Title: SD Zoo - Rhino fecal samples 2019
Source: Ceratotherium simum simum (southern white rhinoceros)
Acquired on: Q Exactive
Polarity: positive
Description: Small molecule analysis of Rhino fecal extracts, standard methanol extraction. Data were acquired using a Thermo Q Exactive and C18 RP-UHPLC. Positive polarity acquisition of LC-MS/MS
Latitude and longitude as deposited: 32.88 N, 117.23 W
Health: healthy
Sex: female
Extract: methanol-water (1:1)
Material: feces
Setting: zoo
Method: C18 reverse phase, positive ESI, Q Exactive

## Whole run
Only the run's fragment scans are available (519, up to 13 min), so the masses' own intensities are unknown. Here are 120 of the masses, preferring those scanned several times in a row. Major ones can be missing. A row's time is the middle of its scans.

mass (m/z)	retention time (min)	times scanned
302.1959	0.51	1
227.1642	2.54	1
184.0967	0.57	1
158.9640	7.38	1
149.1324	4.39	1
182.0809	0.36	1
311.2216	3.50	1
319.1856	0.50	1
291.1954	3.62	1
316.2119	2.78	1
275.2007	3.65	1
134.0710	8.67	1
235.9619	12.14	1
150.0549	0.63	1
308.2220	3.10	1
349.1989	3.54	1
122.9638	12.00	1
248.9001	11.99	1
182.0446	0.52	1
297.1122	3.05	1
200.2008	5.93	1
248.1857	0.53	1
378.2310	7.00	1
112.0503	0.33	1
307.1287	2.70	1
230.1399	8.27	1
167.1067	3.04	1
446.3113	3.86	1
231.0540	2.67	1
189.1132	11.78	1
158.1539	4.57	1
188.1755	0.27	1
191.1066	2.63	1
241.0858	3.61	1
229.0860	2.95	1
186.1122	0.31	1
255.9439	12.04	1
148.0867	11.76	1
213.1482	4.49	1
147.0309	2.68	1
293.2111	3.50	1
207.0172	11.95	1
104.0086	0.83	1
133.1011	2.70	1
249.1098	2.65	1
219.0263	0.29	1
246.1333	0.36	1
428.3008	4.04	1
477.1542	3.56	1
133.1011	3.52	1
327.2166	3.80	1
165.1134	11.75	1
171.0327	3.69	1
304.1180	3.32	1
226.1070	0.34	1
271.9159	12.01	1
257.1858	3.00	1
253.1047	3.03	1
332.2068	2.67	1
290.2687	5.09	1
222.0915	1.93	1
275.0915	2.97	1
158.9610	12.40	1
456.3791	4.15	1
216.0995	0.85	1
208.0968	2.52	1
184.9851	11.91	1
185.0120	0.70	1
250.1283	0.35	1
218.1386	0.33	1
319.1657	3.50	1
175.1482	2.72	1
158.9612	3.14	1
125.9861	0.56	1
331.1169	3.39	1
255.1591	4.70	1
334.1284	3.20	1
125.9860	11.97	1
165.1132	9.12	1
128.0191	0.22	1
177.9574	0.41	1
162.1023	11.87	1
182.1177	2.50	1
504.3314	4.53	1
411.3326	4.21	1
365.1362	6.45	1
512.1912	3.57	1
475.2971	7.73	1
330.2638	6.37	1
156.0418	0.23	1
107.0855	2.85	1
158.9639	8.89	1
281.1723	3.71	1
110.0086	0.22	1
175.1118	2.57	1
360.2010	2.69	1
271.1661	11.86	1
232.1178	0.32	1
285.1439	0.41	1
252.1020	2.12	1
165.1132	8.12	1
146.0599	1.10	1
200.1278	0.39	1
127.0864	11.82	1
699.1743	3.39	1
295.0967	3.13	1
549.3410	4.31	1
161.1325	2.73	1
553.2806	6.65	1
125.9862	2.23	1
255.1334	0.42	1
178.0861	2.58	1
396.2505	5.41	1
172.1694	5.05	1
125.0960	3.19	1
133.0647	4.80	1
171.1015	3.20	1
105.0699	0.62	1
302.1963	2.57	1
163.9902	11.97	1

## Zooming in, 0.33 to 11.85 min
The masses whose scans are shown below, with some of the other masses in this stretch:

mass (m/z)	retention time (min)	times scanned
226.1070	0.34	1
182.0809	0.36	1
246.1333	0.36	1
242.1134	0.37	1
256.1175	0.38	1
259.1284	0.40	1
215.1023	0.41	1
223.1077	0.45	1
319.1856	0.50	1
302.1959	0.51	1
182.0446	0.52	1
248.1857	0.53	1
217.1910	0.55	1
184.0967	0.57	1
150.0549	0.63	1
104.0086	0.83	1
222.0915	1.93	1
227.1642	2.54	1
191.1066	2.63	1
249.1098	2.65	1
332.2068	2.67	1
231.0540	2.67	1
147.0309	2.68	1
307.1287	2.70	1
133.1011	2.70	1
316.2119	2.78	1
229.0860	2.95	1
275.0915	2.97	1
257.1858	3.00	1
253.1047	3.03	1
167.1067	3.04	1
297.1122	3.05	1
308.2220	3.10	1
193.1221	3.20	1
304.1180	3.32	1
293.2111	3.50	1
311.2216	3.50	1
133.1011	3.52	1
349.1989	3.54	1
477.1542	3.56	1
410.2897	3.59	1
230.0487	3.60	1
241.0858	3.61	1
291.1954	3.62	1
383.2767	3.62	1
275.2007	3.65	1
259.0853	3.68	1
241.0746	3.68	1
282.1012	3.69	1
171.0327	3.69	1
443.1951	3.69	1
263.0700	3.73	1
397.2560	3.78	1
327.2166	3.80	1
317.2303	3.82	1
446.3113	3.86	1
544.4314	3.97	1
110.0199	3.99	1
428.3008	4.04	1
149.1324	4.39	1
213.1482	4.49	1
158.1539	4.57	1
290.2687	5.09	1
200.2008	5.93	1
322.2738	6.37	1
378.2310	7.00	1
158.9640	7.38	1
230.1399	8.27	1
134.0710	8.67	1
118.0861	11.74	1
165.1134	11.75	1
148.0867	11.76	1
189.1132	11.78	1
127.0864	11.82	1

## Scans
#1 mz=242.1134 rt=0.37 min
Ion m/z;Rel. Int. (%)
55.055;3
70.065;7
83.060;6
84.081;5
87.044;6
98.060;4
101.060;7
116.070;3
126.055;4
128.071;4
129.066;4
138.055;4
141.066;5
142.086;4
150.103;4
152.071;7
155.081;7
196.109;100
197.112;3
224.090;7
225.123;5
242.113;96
C10H16N3O4+; most likely C10H15N3O4 as [M+H]+. No structure assigned. Likely class: Carboxylic acids and derivatives.
Peak formulas, by exact mass: 70.065 C4H8N+ (C6H8N2O4 lost); 83.060 C4H7N2+ (C6H9NO4 lost); 84.081 C5H10N+ (C5H6N2O4 lost); 87.044 C4H7O2+ (C6H9N3O2 lost); 101.060 C5H9O2+ (C5H7N3O2 lost); 129.066 C5H9N2O2+ (C5H7NO2 lost); 138.055 C7H8NO2+ (C3H8N2O2 lost); 141.066 C6H9N2O2+ (C4H7NO2 lost); 142.086 C7H12NO2+ (C3H4N2O2 lost); 152.071 C8H10NO2+ (C2H6N2O2 lost); 155.081 C7H11N2O2+ (C3H5NO2 lost); 196.109 C9H14N3O2+ (CH2O2 lost); 242.113 C10H16N3O4+ (precursor)
Ranked candidates for C10H15N3O4 [M+H]+: CCC(NC(Cc1cnc[nH]1)C(=O)O)C(=O)O, p=0.06; 2-imino-3-methylene-5-(carboxy-threoninyl)pyrrolidine, C=C1CC(C(=O)NC(C(=O)O)C(C)O)NC1=N, p=0.03; NC1CCC(=O)N2CCCC(C(=O)O)N2C1=O, p=0.03; something else, p=0.88

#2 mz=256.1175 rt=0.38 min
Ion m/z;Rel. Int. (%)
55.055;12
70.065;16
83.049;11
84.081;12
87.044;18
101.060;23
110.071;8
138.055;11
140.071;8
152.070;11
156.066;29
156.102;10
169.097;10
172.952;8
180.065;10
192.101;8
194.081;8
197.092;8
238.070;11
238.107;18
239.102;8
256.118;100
C12H18NO5+; most likely C12H17NO5 as [M+H]+. No structure assigned.
Peak formulas, by exact mass: 55.055 C4H7+; 70.065 C4H8N+ (C8H10O5 lost); 83.049 C5H7O+ (C7H11NO4 lost); 84.081 C5H10N+ (C7H8O5 lost); 87.044 C4H7O2+ (C8H11NO3 lost); 101.060 C5H9O2+ (C7H9NO3 lost); 138.055 C7H8NO2+ (C5H10O3 lost); 140.071 C7H10NO2+ (C5H8O3 lost); 152.070 C8H10NO2+ (C4H8O3 lost); 156.066 C7H10NO3+ (C5H8O2 lost); 156.102 C8H14NO2+ (C4H4O3 lost); 180.065 C9H10NO3+ (C3H8O2 lost); 194.081 C10H12NO3+ (C2H6O2 lost); 238.107 C12H16NO4+ (H2O lost); 256.118 C12H18NO5+ (precursor)

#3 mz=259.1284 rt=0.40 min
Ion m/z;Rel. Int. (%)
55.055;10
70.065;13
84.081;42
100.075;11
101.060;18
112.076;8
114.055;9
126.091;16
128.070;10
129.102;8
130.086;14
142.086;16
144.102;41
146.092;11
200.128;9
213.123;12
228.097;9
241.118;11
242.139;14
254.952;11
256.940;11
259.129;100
Tentative composition C11H19N2O5+.
Peak formulas, by exact mass: 55.055 C4H7+; 70.065 C4H8N+ (C7H11NO5 lost); 84.081 C5H10N+ (C6H9NO5 lost); 100.075 C5H10NO+ (C6H9NO4 lost); 101.060 C5H9O2+ (C6H10N2O3 lost); 112.076 C6H10NO+ (C5H9NO4 lost); 114.055 C5H8NO2+ (C6H11NO3 lost); 126.091 C7H12NO+ (C4H7NO4 lost); 128.070 C6H10NO2+ (C5H9NO3 lost); 129.102 C6H13N2O+ (C5H6O4 lost); 130.086 C6H12NO2+ (C5H7NO3 lost); 142.086 C7H12NO2+ (C4H7NO3 lost); 144.102 C7H14NO2+ (C4H5NO3 lost); 200.128 C10H18NO3+ (CHNO2 lost); 213.123 C10H17N2O3+ (CH2O2 lost); 241.118 C11H17N2O4+ (H2O lost); 259.129 C11H19N2O5+ (precursor)

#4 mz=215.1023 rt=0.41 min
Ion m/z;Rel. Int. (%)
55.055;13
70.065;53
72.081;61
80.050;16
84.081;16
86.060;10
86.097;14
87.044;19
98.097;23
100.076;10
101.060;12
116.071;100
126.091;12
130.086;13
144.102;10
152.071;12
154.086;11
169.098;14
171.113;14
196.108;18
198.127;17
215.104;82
C9H15N2O4+; most likely C9H14N2O4 as [M+H]+. No structure assigned.
Peak formulas, by exact mass: 55.055 C4H7+ (C5H8N2O4 lost); 70.065 C4H8N+ (C5H7NO4 lost); 72.081 C4H10N+ (C5H5NO4 lost); 80.050 C5H6N+ (C4H9NO4 lost); 84.081 C5H10N+ (C4H5NO4 lost); 86.060 C4H8NO+ (C5H7NO3 lost); 86.097 C5H12N+ (C4H3NO4 lost); 87.044 C4H7O2+ (C5H8N2O2 lost); 98.097 C6H12N+ (C3H3NO4 lost); 100.076 C5H10NO+ (C4H5NO3 lost); 101.060 C5H9O2+ (C4H6N2O2 lost); 116.071 C5H10NO2+ (C4H5NO2 lost); 126.091 C7H12NO+ (C2H3NO3 lost); 130.086 C6H12NO2+ (C3H3NO2 lost); 144.102 C7H14NO2+ (C2HNO2 lost); 152.071 C8H10NO2+ (CH5NO2 lost); 154.086 C8H12NO2+ (CH3NO2 lost); 169.098 C8H13N2O2+ (CH2O2 lost); 171.113 C8H15N2O2+ (CO2 lost); 215.104 C9H15N2O4+ (precursor)

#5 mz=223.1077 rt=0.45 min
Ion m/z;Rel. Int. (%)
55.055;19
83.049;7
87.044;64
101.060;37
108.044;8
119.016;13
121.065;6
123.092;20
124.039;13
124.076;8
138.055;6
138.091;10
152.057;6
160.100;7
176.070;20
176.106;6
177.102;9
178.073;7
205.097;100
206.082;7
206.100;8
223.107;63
Composition C11H15N2O3+; not identified further.
Peak formulas, by exact mass: 55.055 C4H7+ (C7H8N2O3 lost); 83.049 C5H7O+ (C6H8N2O2 lost); 87.044 C4H7O2+ (C7H8N2O lost); 101.060 C5H9O2+ (C6H6N2O lost); 108.044 C6H6NO+ (C5H9NO2 lost); 121.065 C8H9O+ (C3H6N2O2 lost); 123.092 C7H11N2+ (C4H4O3 lost); 124.039 C6H6NO2+ (C5H9NO lost); 124.076 C7H10NO+ (C4H5NO2 lost); 138.055 C7H8NO2+ (C4H7NO lost); 138.091 C8H12NO+ (C3H3NO2 lost); 176.070 C10H10NO2+ (CH5NO lost); 177.102 C10H13N2O+ (CH2O2 lost); 205.097 C11H13N2O2+ (H2O lost); 206.082 C11H12NO3+ (NH3 lost); 223.107 C11H15N2O3+ (precursor)

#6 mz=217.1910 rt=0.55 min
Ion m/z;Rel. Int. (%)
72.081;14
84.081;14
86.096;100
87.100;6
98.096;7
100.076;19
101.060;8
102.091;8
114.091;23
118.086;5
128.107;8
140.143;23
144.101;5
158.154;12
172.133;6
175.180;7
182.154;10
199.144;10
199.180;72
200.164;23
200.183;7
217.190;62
C11H25N2O2+; most likely C11H24N2O2 as [M+H]+. No structure assigned.
Peak formulas, by exact mass: 72.081 C4H10N+ (C7H15NO2 lost); 84.081 C5H10N+ (C6H15NO2 lost); 86.096 C5H12N+ (C6H13NO2 lost); 98.096 C6H12N+ (C5H13NO2 lost); 100.076 C5H10NO+ (C6H15NO lost); 101.060 C5H9O2+ (C6H16N2 lost); 102.091 C5H12NO+ (C6H13NO lost); 114.091 C6H12NO+ (C5H13NO lost); 118.086 C5H12NO2+ (C6H13N lost); 128.107 C7H14NO+ (C4H11NO lost); 140.143 C9H18N+ (C2H7NO2 lost); 144.101 C7H14NO2+ (C4H11N lost); 158.154 C9H20NO+ (C2H5NO lost); 172.133 C9H18NO2+ (C2H7N lost); 175.180 C9H23N2O+ (C2H2O lost); 182.154 C11H20NO+ (H2O + NH3 lost); 199.180 C11H23N2O+ (H2O lost); 200.164 C11H22NO2+ (NH3 lost); 217.190 C11H25N2O2+ (precursor)

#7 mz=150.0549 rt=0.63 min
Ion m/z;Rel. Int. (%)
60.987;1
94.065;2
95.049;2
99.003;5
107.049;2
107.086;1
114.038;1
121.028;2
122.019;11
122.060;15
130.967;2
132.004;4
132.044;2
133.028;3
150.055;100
Composition C8H8NO2+; not identified further.
Peak formulas, by exact mass: 94.065 C6H8N+ (C2O2 lost); 95.049 C6H7O+ (C2HNO lost); 107.049 C7H7O+ (HNCO lost); 121.028 C7H5O2+ (CH3N lost); 122.060 C7H8NO+ (CO lost); 132.044 C8H6NO+ (H2O lost); 133.028 C8H5O2+ (NH3 lost); 150.055 C8H8NO2+ (precursor)

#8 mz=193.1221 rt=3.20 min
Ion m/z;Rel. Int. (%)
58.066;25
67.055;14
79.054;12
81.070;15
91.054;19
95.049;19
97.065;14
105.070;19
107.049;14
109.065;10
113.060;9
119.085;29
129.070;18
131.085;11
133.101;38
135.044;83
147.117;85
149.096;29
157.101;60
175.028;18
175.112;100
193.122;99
Composition C12H17O2+; not identified further.
Peak formulas, by exact mass: 67.055 C5H7+ (C7H10O2 lost); 79.054 C6H7+ (C6H10O2 lost); 81.070 C6H9+ (C6H8O2 lost); 91.054 C7H7+ (C5H10O2 lost); 95.049 C6H7O+ (C6H10O lost); 97.065 C6H9O+ (C6H8O lost); 105.070 C8H9+ (C4H8O2 lost); 107.049 C7H7O+ (C5H10O lost); 109.065 C7H9O+ (C5H8O lost); 113.060 C6H9O2+ (C6H8 lost); 119.085 C9H11+ (C3H6O2 lost); 129.070 C10H9+; 131.085 C10H11+ (C2H6O2 lost); 133.101 C10H13+ (C2H4O2 lost); 135.044 C8H7O2+ (C4H10 lost); 147.117 C11H15+ (CH2O2 lost); 149.096 C10H13O+ (C2H4O lost); 157.101 C12H13+ (2 H2O lost); 175.112 C12H15O+ (H2O lost); 193.122 C12H17O2+ (precursor)

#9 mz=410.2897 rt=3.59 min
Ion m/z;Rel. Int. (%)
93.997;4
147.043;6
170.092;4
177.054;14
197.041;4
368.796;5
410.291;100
Tentative composition C23H40NO5+. This scan alone may not settle the call.
Peak formulas, by exact mass: 147.043 C9H7O2+; 177.054 C10H9O3+; 410.291 C23H40NO5+ (precursor)

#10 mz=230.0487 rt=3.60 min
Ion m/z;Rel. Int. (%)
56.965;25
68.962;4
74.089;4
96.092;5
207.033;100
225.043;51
Reads as siloxane background ion.

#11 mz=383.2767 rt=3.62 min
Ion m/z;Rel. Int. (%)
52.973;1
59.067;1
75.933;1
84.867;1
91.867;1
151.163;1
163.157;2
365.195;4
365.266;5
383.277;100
Tentative composition C20H40NaO5+. This scan alone may not settle the call.

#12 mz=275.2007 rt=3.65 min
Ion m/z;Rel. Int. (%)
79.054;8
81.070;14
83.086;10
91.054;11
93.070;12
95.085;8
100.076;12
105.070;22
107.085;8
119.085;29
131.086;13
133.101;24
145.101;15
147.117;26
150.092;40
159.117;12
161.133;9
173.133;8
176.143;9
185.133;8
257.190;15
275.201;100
Composition C18H27O2+; not identified further.
Peak formulas, by exact mass: 79.054 C6H7+ (C12H20O2 lost); 81.070 C6H9+ (C12H18O2 lost); 83.086 C6H11+ (C12H16O2 lost); 91.054 C7H7+ (C11H20O2 lost); 93.070 C7H9+ (C11H18O2 lost); 95.085 C7H11+ (C11H16O2 lost); 105.070 C8H9+ (C10H18O2 lost); 107.085 C8H11+ (C10H16O2 lost); 119.085 C9H11+ (C9H16O2 lost); 131.086 C10H11+ (C8H16O2 lost); 133.101 C10H13+ (C8H14O2 lost); 145.101 C11H13+ (C7H14O2 lost); 147.117 C11H15+ (C7H12O2 lost); 159.117 C12H15+ (C6H12O2 lost); 161.133 C12H17+ (C6H10O2 lost); 173.133 C13H17+ (C5H10O2 lost); 185.133 C14H17+ (C4H10O2 lost); 257.190 C18H25O+ (H2O lost); 275.201 C18H27O2+ (precursor)

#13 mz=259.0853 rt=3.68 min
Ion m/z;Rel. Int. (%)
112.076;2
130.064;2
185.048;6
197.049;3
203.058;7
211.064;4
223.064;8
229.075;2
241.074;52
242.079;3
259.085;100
Reads as metal adduct ion.

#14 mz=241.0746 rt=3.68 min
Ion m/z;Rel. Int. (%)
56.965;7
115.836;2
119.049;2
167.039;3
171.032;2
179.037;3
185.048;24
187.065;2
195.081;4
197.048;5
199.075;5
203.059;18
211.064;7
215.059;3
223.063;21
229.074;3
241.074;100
Mass differences fit H2O to 223.063, CH2O to 211.064.

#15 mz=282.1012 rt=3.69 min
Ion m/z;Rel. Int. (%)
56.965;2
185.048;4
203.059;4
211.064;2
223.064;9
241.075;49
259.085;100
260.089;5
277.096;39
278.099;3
Reads as metal adduct ion.

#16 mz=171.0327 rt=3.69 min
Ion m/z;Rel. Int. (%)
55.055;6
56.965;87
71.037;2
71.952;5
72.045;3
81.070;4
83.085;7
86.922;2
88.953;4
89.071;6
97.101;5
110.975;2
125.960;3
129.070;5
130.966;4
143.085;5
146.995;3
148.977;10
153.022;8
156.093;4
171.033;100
By mass alone: 55.055 C4H7+.

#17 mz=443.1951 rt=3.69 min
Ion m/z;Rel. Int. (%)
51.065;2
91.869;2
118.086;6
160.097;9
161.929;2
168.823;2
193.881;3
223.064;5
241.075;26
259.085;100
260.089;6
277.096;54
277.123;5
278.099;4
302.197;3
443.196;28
By mass alone: 160.097 C7H14NO3+, 118.086 C5H12NO2+.

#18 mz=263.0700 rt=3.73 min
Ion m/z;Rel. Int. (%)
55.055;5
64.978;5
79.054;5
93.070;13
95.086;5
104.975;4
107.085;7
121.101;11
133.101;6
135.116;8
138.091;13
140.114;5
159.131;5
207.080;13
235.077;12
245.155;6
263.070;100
Tentative composition C17H11O3+. This scan alone may not settle the call.

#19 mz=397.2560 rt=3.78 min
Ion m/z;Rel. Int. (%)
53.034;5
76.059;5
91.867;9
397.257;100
Tentative composition C20H38NaO6+. This scan alone may not settle the call.

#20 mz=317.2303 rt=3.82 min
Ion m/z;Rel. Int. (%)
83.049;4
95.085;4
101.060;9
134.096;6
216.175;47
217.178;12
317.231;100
C20H30NO2+; most likely C20H29NO2 as [M+H]+. No structure assigned. What was isolated is the M+1 isotope of that ion.

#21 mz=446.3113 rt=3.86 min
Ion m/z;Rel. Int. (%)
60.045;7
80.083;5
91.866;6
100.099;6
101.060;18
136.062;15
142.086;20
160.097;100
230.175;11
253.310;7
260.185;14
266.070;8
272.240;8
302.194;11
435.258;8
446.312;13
Tentative composition C23H44NO7+.
Peak formulas, by exact mass: 60.045 C2H6NO+; 101.060 C5H9O2+; 142.086 C7H12NO2+; 160.097 C7H14NO3+; 230.175 C12H24NO3+; 260.185 C13H26NO4+ (C10H18O3 lost); 446.312 C23H44NO7+ (precursor)
Ranked candidates for C23H43NO7 [M+H]+: CCC1CCC(C)C(OC2C(C)CC(C)C(OC3OCC(C)(O)C(NC)C3O)C2O)O1, p=0.33; something else, p=0.67

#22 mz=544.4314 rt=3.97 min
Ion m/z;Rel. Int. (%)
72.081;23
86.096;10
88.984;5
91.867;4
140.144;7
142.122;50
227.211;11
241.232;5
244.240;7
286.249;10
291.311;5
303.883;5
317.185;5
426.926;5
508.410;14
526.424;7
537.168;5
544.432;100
C29H58N3O6+; most likely C29H57N3O6 as [M+H]+. No structure assigned.
Peak formulas, by exact mass: 72.081 C4H10N+; 86.096 C5H12N+; 140.144 C9H18N+; 142.122 C8H16NO+; 227.211 C13H27N2O+; 286.249 C15H32N3O2+; 508.410 C29H54N3O4+ (2 H2O lost); 544.432 C29H58N3O6+ (precursor)

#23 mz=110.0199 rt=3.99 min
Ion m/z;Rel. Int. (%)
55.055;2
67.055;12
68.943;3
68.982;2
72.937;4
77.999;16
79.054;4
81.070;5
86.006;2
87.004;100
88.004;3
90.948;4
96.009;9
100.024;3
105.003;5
Not annotated.

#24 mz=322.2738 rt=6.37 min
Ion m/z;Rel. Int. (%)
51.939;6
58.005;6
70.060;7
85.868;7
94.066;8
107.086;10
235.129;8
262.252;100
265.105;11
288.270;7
Composition C20H36NO2+; not identified further.
Peak formulas, by exact mass: 94.066 C6H8N+; 107.086 C8H11+; 262.252 C18H32N+ (C2H4O2 lost)

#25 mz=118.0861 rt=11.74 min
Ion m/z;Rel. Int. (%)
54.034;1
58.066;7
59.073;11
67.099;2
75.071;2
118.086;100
Composition C5H12NO2+; not identified further. Likely class: Carboxylic acids and derivatives.
Peak formulas, by exact mass: 54.034 C3H4N+; 58.066 C3H8N+ (C2H4O2 lost); 118.086 C5H12NO2+ (precursor)

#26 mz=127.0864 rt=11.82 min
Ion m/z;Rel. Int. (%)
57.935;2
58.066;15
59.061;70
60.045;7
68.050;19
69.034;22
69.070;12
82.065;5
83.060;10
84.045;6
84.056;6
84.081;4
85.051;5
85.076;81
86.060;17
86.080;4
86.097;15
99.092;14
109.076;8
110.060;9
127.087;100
Composition C6H11N2O+; not identified further.
Peak formulas, by exact mass: 58.066 C3H8N+ (C3H3NO lost); 59.061 C2H7N2+ (C4H4O lost); 60.045 C2H6NO+ (C4H5N lost); 68.050 C4H6N+ (C2H5NO lost); 69.034 C4H5O+ (C2H6N2 lost); 69.070 C5H9+ (CH2N2O lost); 82.065 C5H8N+ (CH3NO lost); 83.060 C4H7N2+ (C2H4O lost); 84.045 C4H6NO+ (C2H5N lost); 84.081 C5H10N+ (HNCO lost); 85.076 C4H9N2+ (C2H2O lost); 86.060 C4H8NO+ (C2H3N lost); 99.092 C5H11N2+ (CO lost); 109.076 C6H9N2+ (H2O lost); 110.060 C6H8NO+ (NH3 lost); 127.087 C6H11N2O+ (precursor)

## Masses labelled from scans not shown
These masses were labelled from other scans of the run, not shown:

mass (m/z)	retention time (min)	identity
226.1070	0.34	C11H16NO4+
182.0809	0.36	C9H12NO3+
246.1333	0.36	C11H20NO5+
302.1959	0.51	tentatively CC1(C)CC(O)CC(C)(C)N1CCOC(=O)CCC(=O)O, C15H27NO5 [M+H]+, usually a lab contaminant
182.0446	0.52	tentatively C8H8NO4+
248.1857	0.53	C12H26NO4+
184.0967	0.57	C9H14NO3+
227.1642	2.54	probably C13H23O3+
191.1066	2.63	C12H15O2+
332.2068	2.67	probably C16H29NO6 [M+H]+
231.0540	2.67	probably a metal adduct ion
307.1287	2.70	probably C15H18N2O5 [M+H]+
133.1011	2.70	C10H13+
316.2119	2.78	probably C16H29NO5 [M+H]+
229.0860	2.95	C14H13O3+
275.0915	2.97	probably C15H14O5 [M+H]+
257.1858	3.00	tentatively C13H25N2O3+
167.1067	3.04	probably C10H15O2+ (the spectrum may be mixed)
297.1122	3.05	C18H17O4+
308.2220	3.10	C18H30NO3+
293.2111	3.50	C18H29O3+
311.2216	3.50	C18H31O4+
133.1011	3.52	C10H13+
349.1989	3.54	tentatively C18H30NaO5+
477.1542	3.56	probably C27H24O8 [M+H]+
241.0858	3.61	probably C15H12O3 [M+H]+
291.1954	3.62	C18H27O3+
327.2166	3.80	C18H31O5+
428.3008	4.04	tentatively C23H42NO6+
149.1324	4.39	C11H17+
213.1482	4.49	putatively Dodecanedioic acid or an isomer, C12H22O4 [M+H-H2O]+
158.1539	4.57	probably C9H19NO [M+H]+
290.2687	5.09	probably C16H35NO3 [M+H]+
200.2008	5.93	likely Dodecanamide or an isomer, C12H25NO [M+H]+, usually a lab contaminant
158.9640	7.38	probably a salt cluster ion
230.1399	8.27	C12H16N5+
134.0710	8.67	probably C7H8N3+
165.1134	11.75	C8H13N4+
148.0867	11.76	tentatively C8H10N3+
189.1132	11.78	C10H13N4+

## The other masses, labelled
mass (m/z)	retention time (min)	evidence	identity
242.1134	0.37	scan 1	probably C10H15N3O4 [M+H]+
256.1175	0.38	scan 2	probably C12H17NO5 [M+H]+
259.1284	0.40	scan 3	tentatively C11H19N2O5+
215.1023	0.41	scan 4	probably C9H14N2O4 [M+H]+
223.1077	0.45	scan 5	C11H15N2O3+
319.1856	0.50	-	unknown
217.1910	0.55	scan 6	probably C11H24N2O2 [M+H]+
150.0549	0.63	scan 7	C8H8NO2+
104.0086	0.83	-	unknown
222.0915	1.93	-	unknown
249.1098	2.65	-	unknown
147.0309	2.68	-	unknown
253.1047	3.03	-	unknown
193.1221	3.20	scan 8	C12H17O2+
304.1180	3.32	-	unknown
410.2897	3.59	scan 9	tentatively C23H40NO5+
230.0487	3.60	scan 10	probably a siloxane background ion
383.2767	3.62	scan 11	tentatively C20H40NaO5+
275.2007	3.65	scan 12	C18H27O2+
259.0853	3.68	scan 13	probably a metal adduct ion
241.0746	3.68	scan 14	unknown
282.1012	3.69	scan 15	probably a metal adduct ion
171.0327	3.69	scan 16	unknown
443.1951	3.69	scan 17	unknown
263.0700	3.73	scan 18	tentatively C17H11O3+
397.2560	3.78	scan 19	tentatively C20H38NaO6+
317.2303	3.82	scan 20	perhaps an isotope peak of C20H30NO2+
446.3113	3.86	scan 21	tentatively C23H44NO7+
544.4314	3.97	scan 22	probably C29H57N3O6 [M+H]+
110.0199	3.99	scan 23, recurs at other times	unknown (perhaps background, or a peak's tail)
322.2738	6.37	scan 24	C20H36NO2+
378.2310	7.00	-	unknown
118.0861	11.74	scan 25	C5H12NO2+
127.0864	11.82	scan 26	C6H11N2O+